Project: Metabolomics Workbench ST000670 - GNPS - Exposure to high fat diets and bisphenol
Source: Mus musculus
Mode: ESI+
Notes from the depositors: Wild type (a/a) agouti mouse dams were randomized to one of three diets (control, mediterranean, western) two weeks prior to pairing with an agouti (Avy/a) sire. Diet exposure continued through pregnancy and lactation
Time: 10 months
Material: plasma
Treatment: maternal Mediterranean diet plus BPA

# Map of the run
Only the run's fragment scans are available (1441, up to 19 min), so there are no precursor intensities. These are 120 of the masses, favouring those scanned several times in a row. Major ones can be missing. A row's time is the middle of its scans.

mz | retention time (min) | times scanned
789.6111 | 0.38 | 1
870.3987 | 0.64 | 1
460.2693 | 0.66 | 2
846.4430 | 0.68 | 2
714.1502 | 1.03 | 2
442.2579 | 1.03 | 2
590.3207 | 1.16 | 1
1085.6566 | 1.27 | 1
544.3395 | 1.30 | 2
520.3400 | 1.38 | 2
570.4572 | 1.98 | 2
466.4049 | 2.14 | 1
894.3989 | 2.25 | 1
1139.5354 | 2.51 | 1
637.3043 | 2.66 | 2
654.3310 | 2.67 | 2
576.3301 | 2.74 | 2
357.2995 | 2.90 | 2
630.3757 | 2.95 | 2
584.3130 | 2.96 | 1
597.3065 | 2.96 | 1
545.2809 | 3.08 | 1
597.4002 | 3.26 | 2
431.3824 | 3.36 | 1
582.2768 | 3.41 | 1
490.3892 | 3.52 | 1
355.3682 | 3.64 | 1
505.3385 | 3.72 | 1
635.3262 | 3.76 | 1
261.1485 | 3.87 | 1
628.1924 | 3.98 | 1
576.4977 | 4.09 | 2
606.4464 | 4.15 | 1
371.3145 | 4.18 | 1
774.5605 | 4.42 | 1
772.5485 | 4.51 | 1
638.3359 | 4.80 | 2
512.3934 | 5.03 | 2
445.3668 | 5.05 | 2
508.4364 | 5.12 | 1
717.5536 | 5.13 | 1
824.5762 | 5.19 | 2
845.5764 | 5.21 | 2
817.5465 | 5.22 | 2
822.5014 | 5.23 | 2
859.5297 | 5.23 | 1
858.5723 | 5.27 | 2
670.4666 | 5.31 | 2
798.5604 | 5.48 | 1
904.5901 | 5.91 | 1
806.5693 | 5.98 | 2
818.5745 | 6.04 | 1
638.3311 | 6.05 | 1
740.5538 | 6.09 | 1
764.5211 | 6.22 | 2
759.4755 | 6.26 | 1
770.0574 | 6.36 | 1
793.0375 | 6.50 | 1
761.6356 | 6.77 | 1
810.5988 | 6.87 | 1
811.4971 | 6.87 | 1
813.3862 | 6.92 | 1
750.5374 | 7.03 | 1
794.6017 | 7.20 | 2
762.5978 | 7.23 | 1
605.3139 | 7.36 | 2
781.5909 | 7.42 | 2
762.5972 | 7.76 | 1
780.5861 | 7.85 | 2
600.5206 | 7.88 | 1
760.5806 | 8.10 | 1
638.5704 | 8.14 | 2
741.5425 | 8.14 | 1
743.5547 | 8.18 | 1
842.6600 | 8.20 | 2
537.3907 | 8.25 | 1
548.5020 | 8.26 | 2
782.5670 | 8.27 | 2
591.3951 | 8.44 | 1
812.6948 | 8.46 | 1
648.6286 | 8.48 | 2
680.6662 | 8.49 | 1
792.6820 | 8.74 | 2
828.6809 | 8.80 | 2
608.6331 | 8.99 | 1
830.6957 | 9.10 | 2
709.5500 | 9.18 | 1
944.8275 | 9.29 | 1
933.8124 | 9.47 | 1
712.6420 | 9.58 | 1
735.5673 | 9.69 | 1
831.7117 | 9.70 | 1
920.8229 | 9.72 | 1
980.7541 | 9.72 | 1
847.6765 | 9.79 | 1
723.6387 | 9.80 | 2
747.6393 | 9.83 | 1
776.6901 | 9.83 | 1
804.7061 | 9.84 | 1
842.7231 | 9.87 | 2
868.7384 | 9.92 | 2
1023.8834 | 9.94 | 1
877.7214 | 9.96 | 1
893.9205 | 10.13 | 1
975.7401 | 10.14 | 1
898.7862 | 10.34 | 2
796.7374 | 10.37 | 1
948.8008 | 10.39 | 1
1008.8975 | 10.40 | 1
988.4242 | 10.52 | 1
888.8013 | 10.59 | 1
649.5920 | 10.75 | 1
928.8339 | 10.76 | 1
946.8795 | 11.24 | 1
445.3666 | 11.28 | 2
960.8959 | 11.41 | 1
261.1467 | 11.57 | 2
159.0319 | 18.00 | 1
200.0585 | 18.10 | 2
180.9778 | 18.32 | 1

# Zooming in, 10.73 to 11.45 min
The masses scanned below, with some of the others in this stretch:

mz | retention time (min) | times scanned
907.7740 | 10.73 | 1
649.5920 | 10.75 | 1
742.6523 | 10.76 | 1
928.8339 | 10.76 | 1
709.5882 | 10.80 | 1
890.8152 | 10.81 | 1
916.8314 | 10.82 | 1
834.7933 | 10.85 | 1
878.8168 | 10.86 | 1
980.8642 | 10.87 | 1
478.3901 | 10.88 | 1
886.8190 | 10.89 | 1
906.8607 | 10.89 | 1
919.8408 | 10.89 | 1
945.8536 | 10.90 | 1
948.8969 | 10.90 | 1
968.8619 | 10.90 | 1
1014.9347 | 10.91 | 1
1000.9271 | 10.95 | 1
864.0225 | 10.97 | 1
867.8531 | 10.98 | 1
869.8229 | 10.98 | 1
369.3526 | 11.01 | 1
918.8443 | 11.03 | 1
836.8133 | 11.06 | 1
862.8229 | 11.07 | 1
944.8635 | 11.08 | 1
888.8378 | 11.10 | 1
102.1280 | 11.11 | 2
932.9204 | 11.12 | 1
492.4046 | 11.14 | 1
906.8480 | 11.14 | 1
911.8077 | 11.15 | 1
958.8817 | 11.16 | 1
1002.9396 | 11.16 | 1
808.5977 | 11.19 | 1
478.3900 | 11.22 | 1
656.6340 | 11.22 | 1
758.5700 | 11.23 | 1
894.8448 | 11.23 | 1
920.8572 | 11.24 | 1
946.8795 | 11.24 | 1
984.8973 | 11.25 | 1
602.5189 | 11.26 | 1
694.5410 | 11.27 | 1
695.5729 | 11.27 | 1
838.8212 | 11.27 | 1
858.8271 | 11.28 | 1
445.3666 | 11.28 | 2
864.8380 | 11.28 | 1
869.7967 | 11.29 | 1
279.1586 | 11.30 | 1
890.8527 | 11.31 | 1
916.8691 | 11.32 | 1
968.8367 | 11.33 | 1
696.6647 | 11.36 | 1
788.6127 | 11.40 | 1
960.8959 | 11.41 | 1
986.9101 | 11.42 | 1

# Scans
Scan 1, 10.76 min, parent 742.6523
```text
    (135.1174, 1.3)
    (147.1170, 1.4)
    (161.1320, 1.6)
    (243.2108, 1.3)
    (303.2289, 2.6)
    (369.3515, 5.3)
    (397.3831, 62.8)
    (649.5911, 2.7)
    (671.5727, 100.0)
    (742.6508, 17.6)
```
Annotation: [M+NH4]+ of C51H80O2; probably SE 29:1/22:6, CCC=CCC=CCC=CCC=CCC=CCC=CCCC(=O)OC1CCC2(C)C(=CCC3C2CCC2(C)C(C(C)CCC(CC)C(C)C)CCC32)C1 or a near isomer.
Peak assignments:
742.6508 = precursor
671.5727 = C47H75O2+ loss of C4H9N
397.3831 = C29H49+
369.3515 = C27H45+

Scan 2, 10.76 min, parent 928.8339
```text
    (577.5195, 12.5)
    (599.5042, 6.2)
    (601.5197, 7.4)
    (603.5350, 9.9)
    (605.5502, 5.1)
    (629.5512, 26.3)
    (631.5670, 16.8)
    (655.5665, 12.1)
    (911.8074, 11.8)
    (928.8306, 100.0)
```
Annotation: Level 3: TG 56:4 | C59H106O6 | [M+NH4]+. Sum composition; the individual chains are not resolved.
Peak assignments:
928.8306 = precursor
911.8074 = C59H107O6+ loss of NH3
655.5665 = C43H75O4+
631.5670 = C41H75O4+
629.5512 = C41H73O4+
605.5502 = C39H73O4+
603.5350 = C39H71O4+
601.5197 = C39H69O4+
599.5042 = C39H67O4+
577.5195 = C37H69O4+

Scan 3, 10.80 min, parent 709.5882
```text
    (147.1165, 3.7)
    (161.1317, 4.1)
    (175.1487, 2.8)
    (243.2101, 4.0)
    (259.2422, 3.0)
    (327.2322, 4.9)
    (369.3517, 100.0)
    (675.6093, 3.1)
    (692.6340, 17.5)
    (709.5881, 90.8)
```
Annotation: Tentatively SE 28:1/20:4, CCC=CCC=CCC=CCC=CCCCCCCC(=O)OC1CCC2(C)C(=CCC3C2CCC2(C)C(C(C)CCC(C)C(C)C)CCC32)C1 or a related isomer (C48H78O2, [M+Na]+). Another ion of the same compound would help confirm this.
Peak assignments:
709.5881 = precursor
327.2322 = C22H31O2+
243.2101 = C18H27+
161.1317 = C12H17+

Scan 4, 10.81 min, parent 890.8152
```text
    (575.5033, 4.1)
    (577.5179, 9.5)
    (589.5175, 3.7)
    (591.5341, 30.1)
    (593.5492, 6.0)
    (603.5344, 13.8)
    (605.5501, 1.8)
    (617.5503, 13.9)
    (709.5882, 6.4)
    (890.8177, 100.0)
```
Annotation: triacylglycerol; TG 53:2; C56H104O6; [M+NH4]+.
Peak assignments:
890.8177 = precursor
617.5503 = C40H73O4+
605.5501 = C39H73O4+
603.5344 = C39H71O4+
593.5492 = C38H73O4+
591.5341 = C38H71O4+
589.5175 = C38H69O4+
577.5179 = C37H69O4+
575.5033 = C37H67O4+

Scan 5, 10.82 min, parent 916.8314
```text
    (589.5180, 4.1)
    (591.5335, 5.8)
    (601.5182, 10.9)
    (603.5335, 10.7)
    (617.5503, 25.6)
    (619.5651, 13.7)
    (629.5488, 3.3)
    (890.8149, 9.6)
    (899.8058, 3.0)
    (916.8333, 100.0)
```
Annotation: Composition C58H110NO6+; not identified further. Likely class: Glycerolipids.
Peak assignments:
916.8333 = precursor
899.8058 = C58H107O6+ loss of NH3
890.8149 = C56H108NO6+ loss of C2H2
629.5488 = C41H73O4+
619.5651 = C40H75O4+
617.5503 = C40H73O4+
603.5335 = C39H71O4+
601.5182 = C39H69O4+
591.5335 = C38H71O4+
589.5180 = C38H69O4+

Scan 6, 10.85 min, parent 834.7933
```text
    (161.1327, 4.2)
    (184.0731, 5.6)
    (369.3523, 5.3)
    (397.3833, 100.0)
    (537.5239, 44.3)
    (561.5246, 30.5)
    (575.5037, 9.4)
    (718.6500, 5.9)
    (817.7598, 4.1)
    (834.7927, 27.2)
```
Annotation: Tentative composition C53H104NO5+.
Peak assignments:
834.7927 = precursor
817.7598 = C53H101O5+ loss of NH3
561.5246 = C37H69O3+
537.5239 = C35H69O3+
397.3833 = C29H49+
369.3523 = C27H45+
161.1327 = C12H17+

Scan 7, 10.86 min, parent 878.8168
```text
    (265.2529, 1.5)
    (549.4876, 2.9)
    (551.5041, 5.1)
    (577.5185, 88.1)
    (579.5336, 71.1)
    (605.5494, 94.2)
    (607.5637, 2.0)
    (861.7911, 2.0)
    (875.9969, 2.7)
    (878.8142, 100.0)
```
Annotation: Lipid: TG 52:1 (C55H104O6, [M+NH4]+). Only the total of carbons and double bonds is known.
Peak assignments:
878.8142 = precursor
605.5494 = C39H73O4+
579.5336 = C37H71O4+
577.5185 = C37H69O4+
551.5041 = C35H67O4+

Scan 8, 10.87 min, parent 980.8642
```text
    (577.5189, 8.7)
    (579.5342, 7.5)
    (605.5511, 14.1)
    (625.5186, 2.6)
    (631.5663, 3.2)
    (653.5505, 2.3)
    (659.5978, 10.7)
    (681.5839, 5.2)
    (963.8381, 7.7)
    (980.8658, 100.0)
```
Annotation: Lipid: TG 60:6 (C63H110O6, [M+NH4]+). Sum composition; the individual chains are not resolved.
Peak assignments:
980.8658 = precursor
963.8381 = C63H111O6+ loss of NH3
681.5839 = C45H77O4+
659.5978 = C43H79O4+
653.5505 = C43H73O4+
631.5663 = C41H75O4+
625.5186 = C41H69O4+
605.5511 = C39H73O4+
579.5342 = C37H71O4+
577.5189 = C37H69O4+

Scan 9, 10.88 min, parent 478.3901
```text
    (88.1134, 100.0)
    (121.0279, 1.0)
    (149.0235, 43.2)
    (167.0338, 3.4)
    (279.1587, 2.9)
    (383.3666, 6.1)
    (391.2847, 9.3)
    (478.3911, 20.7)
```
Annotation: Tentative composition C29H52NO4+.

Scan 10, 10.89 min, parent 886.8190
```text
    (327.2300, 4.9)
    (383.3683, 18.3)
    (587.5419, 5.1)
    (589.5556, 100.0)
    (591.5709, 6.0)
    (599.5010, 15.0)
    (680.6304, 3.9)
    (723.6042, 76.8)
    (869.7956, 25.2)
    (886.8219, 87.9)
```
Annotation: Tentative composition C57H108NO5+.
Peak assignments:
886.8219 = precursor
869.7956 = C57H105O5+ loss of NH3
591.5709 = C39H75O3+
589.5556 = C39H73O3+
587.5419 = C39H71O3+
383.3683 = C28H47+
327.2300 = C22H31O2+

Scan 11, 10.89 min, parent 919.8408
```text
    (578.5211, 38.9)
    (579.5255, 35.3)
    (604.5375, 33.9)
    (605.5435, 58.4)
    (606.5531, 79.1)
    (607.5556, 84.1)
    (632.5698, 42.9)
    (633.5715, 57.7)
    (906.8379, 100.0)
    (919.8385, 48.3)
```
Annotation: Tentative composition C57H111N2O6+. Another ion of the same compound would help confirm this.
Peak assignments:
919.8385 = precursor
633.5715 = C40H75NO4+•
605.5435 = C34H73N2O6+

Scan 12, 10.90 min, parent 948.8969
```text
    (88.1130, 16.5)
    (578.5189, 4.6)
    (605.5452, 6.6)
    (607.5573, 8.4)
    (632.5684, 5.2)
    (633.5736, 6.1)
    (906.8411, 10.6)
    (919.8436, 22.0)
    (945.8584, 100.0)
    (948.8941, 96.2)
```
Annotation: Tentative composition C60H118NO6+. A better scan would help confirm this.

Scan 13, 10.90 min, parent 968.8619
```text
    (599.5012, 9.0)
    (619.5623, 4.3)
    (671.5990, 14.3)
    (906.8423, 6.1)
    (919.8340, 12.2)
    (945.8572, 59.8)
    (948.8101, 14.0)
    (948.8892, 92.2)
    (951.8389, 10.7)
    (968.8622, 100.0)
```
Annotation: Tentative composition C62H114NO6+. Much of the strong signal is not assigned to this ion.

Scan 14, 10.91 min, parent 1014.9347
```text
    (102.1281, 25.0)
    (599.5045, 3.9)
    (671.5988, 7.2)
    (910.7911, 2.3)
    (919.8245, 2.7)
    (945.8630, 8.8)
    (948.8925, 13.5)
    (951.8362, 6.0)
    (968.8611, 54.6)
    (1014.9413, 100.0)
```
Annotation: Tentative composition C65H124NO6+. A better scan would help confirm this.

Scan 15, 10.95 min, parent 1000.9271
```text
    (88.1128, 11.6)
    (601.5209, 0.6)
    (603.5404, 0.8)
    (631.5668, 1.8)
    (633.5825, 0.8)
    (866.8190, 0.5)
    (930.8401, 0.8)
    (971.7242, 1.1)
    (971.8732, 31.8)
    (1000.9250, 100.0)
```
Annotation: Tentative composition C64H122NO6+. A better scan would help confirm this.

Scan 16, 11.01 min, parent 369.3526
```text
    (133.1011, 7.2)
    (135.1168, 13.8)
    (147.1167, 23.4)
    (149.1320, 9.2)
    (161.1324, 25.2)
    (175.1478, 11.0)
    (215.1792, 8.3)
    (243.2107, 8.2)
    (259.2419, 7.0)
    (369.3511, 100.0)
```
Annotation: Composition C27H45+; not identified further. Likely class: Steroids and steroid derivatives.
Peak assignments:
369.3511 = precursor
259.2419 = C19H31+
243.2107 = C18H27+
215.1792 = C16H23+
175.1478 = C13H19+
161.1324 = C12H17+
149.1320 = C11H17+
147.1167 = C11H15+
135.1168 = C10H15+
133.1011 = C10H13+

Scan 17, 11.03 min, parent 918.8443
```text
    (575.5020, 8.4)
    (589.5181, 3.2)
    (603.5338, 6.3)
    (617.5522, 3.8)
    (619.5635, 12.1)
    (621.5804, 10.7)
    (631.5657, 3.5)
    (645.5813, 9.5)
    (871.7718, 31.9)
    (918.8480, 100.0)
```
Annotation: [M+NH4]+ of TG 55:2, C58H108O6 (rule-based lipid annotation). Sum composition; the individual chains are not resolved.
Peak assignments:
918.8480 = precursor
645.5813 = C42H77O4+
631.5657 = C41H75O4+
621.5804 = C40H77O4+
619.5635 = C40H75O4+
617.5522 = C40H73O4+
603.5338 = C39H71O4+
589.5181 = C38H69O4+
575.5020 = C37H67O4+

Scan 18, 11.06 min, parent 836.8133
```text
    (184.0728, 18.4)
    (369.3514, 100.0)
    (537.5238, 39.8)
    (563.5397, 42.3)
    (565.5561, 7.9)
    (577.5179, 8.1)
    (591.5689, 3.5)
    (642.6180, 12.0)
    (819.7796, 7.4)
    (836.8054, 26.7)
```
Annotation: Tentative composition C53H106NO5+.
Peak assignments:
836.8054 = precursor
819.7796 = C53H103O5+ loss of NH3
565.5561 = C37H73O3+
563.5397 = C37H71O3+
537.5238 = C35H69O3+
369.3514 = C27H45+

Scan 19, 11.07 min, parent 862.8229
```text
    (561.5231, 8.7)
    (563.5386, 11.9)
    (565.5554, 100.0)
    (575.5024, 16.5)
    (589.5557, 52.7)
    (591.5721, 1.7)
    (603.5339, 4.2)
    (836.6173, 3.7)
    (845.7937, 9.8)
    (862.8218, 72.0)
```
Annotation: Tentative: TG O-52:2 (C55H104O5, [M+NH4]+). Sum composition; the individual chains are not resolved. Belongs to ether triacylglycerol.
Peak assignments:
862.8218 = precursor
591.5721 = C39H75O3+
589.5557 = C39H73O3+
565.5554 = C37H73O3+
561.5231 = C37H69O3+

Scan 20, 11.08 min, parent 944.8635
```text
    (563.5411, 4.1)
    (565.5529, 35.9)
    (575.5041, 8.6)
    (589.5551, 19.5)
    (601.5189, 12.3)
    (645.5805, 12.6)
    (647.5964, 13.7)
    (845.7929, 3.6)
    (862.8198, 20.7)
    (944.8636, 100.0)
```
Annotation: Composition C60H114NO6+; not identified further. Likely class: Glycerolipids.
Peak assignments:
944.8636 = precursor
862.8198 = C55H108NO5+ loss of C5H6O
845.7929 = C55H105O5+ loss of C5H9NO
647.5964 = C42H79O4+
645.5805 = C42H77O4+
601.5189 = C39H69O4+
589.5551 = C39H73O3+
575.5041 = C37H67O4+
565.5529 = C37H73O3+
563.5411 = C37H71O3+

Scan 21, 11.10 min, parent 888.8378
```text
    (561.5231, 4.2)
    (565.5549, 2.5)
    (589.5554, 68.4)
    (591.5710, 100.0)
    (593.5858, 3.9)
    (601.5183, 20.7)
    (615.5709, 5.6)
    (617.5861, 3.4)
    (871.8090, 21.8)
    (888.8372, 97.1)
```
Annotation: Tentative composition C57H110NO5+.
Peak assignments:
888.8372 = precursor
871.8090 = C57H107O5+ loss of NH3
615.5709 = C41H75O3+
591.5710 = C39H75O3+
589.5554 = C39H73O3+
561.5231 = C37H69O3+

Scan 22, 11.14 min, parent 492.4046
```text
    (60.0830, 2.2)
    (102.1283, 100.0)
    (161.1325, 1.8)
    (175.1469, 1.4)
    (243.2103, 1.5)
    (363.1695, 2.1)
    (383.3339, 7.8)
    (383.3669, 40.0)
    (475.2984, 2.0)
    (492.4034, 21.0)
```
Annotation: Tentative formulas, best first: C30H54NO4+, score 0.77. Top candidate: [M+H]+ of C30H53NO4. Under C30H54NO4+: fragments: 383.3669 C28H47+, 102.1283 C6H16N+. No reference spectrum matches.

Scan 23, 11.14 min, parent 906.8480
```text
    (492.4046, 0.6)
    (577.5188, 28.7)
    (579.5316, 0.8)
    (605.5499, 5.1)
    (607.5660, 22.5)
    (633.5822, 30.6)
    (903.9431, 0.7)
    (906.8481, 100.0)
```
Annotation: [M+NH4]+ of TG 54:1, C57H108O6 (rule-based lipid annotation). Only the total of carbons and double bonds is known.
Peak assignments:
906.8481 = precursor
633.5822 = C41H77O4+
607.5660 = C39H75O4+
605.5499 = C39H73O4+
577.5188 = C37H69O4+

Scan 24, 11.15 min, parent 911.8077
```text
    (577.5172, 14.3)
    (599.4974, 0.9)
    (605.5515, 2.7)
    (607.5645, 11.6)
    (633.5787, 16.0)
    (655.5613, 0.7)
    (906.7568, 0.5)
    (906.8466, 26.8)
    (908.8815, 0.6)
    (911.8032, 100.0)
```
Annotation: Elutes with scan 23, and together they fit one molecule, C57H108O6, as [M+NH4]+ there and [M+Na]+ here. That would make the ion C57H108NaO6+.

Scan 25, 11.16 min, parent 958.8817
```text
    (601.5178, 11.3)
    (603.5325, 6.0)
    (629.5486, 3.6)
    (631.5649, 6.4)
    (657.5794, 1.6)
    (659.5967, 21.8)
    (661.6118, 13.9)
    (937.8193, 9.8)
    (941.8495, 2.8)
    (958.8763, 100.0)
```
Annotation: triacylglycerol; TG 58:3; C61H112O6; [M+NH4]+. Only the total of carbons and double bonds is known.
Peak assignments:
958.8763 = precursor
941.8495 = C61H113O6+ loss of NH3
661.6118 = C43H81O4+
659.5967 = C43H79O4+
657.5794 = C43H77O4+
631.5649 = C41H75O4+
629.5486 = C41H73O4+
603.5325 = C39H71O4+
601.5178 = C39H69O4+

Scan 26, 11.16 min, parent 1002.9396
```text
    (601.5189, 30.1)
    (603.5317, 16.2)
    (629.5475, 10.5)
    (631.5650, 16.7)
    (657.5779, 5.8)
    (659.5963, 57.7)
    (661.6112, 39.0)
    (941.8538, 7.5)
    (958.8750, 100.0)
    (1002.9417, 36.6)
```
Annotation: Tentative composition C64H124NO6+.
Peak assignments:
1002.9417 = precursor
958.8750 = C61H116NO6+ loss of C3H8
661.6112 = C43H81O4+
659.5963 = C43H79O4+
631.5650 = C41H75O4+
603.5317 = C39H71O4+

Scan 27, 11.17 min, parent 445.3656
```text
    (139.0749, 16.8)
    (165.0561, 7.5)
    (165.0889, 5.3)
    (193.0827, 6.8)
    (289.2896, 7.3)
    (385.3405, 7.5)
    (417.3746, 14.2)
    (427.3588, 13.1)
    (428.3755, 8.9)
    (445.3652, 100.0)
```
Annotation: Tentative composition C29H49O3+. A better scan would help confirm this.

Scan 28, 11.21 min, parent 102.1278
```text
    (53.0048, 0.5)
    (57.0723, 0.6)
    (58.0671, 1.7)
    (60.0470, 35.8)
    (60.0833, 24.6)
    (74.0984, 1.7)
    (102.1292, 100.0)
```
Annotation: Tentative composition C6H16N+. Possibly formed in the source.

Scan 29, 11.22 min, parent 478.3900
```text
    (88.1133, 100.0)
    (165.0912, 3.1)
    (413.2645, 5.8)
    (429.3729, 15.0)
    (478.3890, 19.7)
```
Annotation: Tentative composition C29H52NO4+. A better scan would help confirm this.

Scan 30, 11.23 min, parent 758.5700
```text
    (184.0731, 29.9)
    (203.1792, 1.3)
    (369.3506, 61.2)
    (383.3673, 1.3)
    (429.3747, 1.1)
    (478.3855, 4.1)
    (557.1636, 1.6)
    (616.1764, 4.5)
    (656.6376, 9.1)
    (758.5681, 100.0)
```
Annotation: Likely the lipid PC 34:2 (C42H80NO8P, [M+H]+).
Peak assignments:
758.5681 = precursor
369.3506 = C27H45+
184.0731 = C5H15NO4P+

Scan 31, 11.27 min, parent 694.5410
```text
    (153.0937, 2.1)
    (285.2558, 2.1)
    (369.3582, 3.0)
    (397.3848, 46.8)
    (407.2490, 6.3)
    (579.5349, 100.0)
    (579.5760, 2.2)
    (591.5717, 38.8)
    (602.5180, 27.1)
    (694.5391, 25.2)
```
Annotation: Tentative composition C37H77NO8P+. A better scan would help confirm this.

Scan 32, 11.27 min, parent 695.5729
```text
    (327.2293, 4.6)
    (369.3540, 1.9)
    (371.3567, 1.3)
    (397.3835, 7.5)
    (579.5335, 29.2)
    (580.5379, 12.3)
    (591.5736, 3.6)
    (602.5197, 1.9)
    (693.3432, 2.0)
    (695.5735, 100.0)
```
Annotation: Tentative composition C47H76NaO2+. A better scan would help confirm this.

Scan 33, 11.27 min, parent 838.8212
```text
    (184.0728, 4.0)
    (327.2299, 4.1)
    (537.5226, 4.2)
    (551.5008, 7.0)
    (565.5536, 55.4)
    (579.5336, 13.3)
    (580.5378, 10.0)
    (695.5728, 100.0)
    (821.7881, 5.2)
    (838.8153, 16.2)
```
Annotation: Composition C53H108NO5+; not identified further.

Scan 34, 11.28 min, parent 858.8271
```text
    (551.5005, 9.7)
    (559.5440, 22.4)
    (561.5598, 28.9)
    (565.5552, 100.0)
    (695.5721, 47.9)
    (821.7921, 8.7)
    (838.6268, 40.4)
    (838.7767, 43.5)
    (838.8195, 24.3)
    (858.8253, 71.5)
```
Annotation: Tentative composition C56H108NO4+. Another ion of the same compound would help confirm this.

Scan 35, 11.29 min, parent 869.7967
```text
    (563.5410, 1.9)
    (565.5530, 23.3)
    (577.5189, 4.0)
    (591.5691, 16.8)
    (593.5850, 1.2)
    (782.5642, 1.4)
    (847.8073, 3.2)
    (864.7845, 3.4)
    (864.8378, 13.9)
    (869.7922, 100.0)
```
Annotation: Tentative composition C55H106NaO5+.
Peak assignments:
869.7922 = precursor
593.5850 = C39H77O3+
565.5530 = C37H73O3+

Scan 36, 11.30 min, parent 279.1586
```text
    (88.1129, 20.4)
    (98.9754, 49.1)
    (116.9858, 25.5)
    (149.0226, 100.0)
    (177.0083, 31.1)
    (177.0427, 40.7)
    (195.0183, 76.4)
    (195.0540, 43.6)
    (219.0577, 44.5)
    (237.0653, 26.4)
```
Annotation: Likely formula C16H22O4 ([M+H]+, ion C16H23O4+). Much of the strong signal is not assigned to this ion.

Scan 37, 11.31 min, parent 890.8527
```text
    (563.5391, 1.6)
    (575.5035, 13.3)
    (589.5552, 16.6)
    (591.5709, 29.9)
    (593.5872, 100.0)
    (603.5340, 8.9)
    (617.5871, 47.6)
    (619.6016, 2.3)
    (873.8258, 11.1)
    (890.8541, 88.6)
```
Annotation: Tentative composition C57H112NO5+.
Peak assignments:
890.8541 = precursor
873.8258 = C57H109O5+ loss of NH3
617.5871 = C41H77O3+
593.5872 = C39H77O3+
591.5709 = C39H75O3+
589.5552 = C39H73O3+

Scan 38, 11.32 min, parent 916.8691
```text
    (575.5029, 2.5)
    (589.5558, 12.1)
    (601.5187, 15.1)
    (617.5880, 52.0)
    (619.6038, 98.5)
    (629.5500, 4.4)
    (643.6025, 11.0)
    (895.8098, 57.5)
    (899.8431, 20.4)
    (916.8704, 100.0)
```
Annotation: Tentative composition C59H114NO5+.
Peak assignments:
916.8704 = precursor
899.8431 = C59H111O5+ loss of NH3
643.6025 = C43H79O3+
619.6038 = C41H79O3+
617.5880 = C41H77O3+
589.5558 = C39H73O3+

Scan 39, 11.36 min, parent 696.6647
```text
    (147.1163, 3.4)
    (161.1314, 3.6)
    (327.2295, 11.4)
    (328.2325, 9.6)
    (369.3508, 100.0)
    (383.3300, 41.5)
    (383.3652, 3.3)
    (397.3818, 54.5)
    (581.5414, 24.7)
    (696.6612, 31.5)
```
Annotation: Fragments are those of a cholesteryl ester. Mass fits CE 20:1, C47H82O2, as [M+NH4]+. The chain is known only by its carbons and double bonds.
Peak assignments:
696.6612 = precursor
397.3818 = C29H49+
383.3300 = C27H43O+
369.3508 = C27H45+

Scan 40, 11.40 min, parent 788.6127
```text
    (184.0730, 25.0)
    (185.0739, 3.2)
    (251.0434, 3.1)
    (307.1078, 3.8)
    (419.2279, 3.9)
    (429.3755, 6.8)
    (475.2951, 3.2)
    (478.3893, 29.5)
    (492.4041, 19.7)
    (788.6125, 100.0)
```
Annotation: phosphatidylcholine; PC 36:1; C44H86NO8P; [M+H]+. Only the total of carbons and double bonds is known.
Peak assignments:
788.6125 = precursor
492.4041 = C30H54NO4+
478.3893 = C29H52NO4+
429.3755 = C29H49O2+
307.1078 = C16H20O4P+
184.0730 = C5H15NO4P+

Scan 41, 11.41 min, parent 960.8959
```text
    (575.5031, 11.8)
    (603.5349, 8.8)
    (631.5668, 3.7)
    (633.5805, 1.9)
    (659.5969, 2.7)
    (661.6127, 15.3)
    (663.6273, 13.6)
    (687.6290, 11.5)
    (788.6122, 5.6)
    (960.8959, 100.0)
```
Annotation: Lipid: TG 58:2 (C61H114O6, [M+NH4]+). Sum composition; the individual chains are not resolved.
Peak assignments:
960.8959 = precursor
687.6290 = C45H83O4+
663.6273 = C43H83O4+
661.6127 = C43H81O4+
659.5969 = C43H79O4+
633.5805 = C41H77O4+
631.5668 = C41H75O4+
603.5349 = C39H71O4+
575.5031 = C37H67O4+

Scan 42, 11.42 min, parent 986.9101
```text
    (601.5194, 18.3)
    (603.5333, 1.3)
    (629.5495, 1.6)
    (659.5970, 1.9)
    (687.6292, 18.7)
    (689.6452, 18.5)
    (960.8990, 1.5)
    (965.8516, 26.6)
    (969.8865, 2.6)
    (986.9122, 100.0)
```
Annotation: [M+NH4]+ of TG 60:3, C63H116O6 (rule-based lipid annotation). Sum composition; the individual chains are not resolved.
Peak assignments:
986.9122 = precursor
969.8865 = C63H117O6+ loss of NH3
960.8990 = C61H118NO6+ loss of C2H2
689.6452 = C45H85O4+
687.6292 = C45H83O4+
659.5970 = C43H79O4+
629.5495 = C41H73O4+
603.5333 = C39H71O4+
601.5194 = C39H69O4+

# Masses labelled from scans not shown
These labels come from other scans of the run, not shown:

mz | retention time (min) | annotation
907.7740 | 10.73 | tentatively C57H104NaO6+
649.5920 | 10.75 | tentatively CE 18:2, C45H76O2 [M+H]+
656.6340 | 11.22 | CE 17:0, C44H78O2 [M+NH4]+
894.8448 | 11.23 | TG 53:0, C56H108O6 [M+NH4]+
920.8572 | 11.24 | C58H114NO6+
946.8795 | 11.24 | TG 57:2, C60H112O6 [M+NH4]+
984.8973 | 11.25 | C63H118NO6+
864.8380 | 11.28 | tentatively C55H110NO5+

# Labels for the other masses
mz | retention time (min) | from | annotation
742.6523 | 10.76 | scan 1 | likely SE 29:1/22:6 or an isomer, C51H80O2 [M+NH4]+
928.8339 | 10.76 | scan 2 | TG 56:4, C59H106O6 [M+NH4]+
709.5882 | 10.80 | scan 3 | tentatively SE 28:1/20:4 or an isomer, C48H78O2 [M+Na]+
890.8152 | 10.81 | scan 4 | TG 53:2, C56H104O6 [M+NH4]+
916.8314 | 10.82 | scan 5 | C58H110NO6+
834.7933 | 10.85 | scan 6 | tentatively C53H104NO5+
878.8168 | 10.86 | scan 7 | TG 52:1, C55H104O6 [M+NH4]+
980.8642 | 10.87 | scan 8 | TG 60:6, C63H110O6 [M+NH4]+
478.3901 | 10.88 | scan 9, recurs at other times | tentatively C29H52NO4+ (perhaps background, or a peak's tail)
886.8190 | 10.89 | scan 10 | tentatively C57H108NO5+
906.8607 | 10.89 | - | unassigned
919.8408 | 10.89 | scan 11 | tentatively C57H111N2O6+
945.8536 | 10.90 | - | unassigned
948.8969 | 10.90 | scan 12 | tentatively C60H118NO6+
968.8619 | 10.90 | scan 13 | tentatively C62H114NO6+ (the spectrum may be mixed)
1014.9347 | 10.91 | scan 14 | tentatively C65H124NO6+
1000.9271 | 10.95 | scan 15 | tentatively C64H122NO6+
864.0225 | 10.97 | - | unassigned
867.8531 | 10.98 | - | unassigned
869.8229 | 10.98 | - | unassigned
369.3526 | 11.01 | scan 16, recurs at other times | C27H45+ (perhaps background, or a peak's tail)
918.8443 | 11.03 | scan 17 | TG 55:2, C58H108O6 [M+NH4]+
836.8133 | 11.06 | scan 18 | tentatively C53H106NO5+
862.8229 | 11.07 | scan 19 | tentatively TG O-52:2 or an isomer, C55H104O5 [M+NH4]+
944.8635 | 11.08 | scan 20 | C60H114NO6+
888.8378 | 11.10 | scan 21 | tentatively C57H110NO5+
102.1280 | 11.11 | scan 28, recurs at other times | tentatively C6H16N+ (perhaps background, or a peak's tail)
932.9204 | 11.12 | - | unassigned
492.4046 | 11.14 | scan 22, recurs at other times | unassigned (perhaps background, or a peak's tail)
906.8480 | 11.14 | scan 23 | TG 54:1, C57H108O6 [M+NH4]+
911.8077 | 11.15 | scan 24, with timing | probably [M+Na]+ of the molecule that gives 906.8480 (TG 54:1)
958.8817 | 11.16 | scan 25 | TG 58:3, C61H112O6 [M+NH4]+
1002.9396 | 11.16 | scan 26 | tentatively C64H124NO6+
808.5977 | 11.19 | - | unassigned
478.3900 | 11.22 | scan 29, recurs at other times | tentatively C29H52NO4+ (perhaps background, or a peak's tail)
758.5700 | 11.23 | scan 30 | likely PC 34:2, C42H80NO8P [M+H]+
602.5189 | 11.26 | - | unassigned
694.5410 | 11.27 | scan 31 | tentatively C37H77NO8P+
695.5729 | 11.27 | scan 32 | tentatively C47H76NaO2+
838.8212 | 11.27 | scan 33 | probably C53H108NO5+
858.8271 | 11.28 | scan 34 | tentatively C56H108NO4+
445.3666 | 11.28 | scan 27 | tentatively C29H49O3+
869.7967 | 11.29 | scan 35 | tentatively C55H106NaO5+
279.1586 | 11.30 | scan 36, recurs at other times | probably C16H22O4 [M+H]+ (the spectrum may be mixed) (perhaps background, or a peak's tail)
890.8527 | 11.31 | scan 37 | tentatively C57H112NO5+
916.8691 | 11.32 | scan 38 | tentatively C59H114NO5+
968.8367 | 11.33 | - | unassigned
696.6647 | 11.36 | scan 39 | CE 20:1, C47H82O2 [M+NH4]+
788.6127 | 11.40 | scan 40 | PC 36:1, C44H86NO8P [M+H]+
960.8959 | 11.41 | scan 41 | TG 58:2, C61H114O6 [M+NH4]+
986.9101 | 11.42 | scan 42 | TG 60:3, C63H116O6 [M+NH4]+

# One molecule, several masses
- At 11.14 min, 2 masses probably come from one molecule, TG 54:1 (C57H108O6): 906.8480 [M+NH4]+ and 911.8077 [M+Na]+.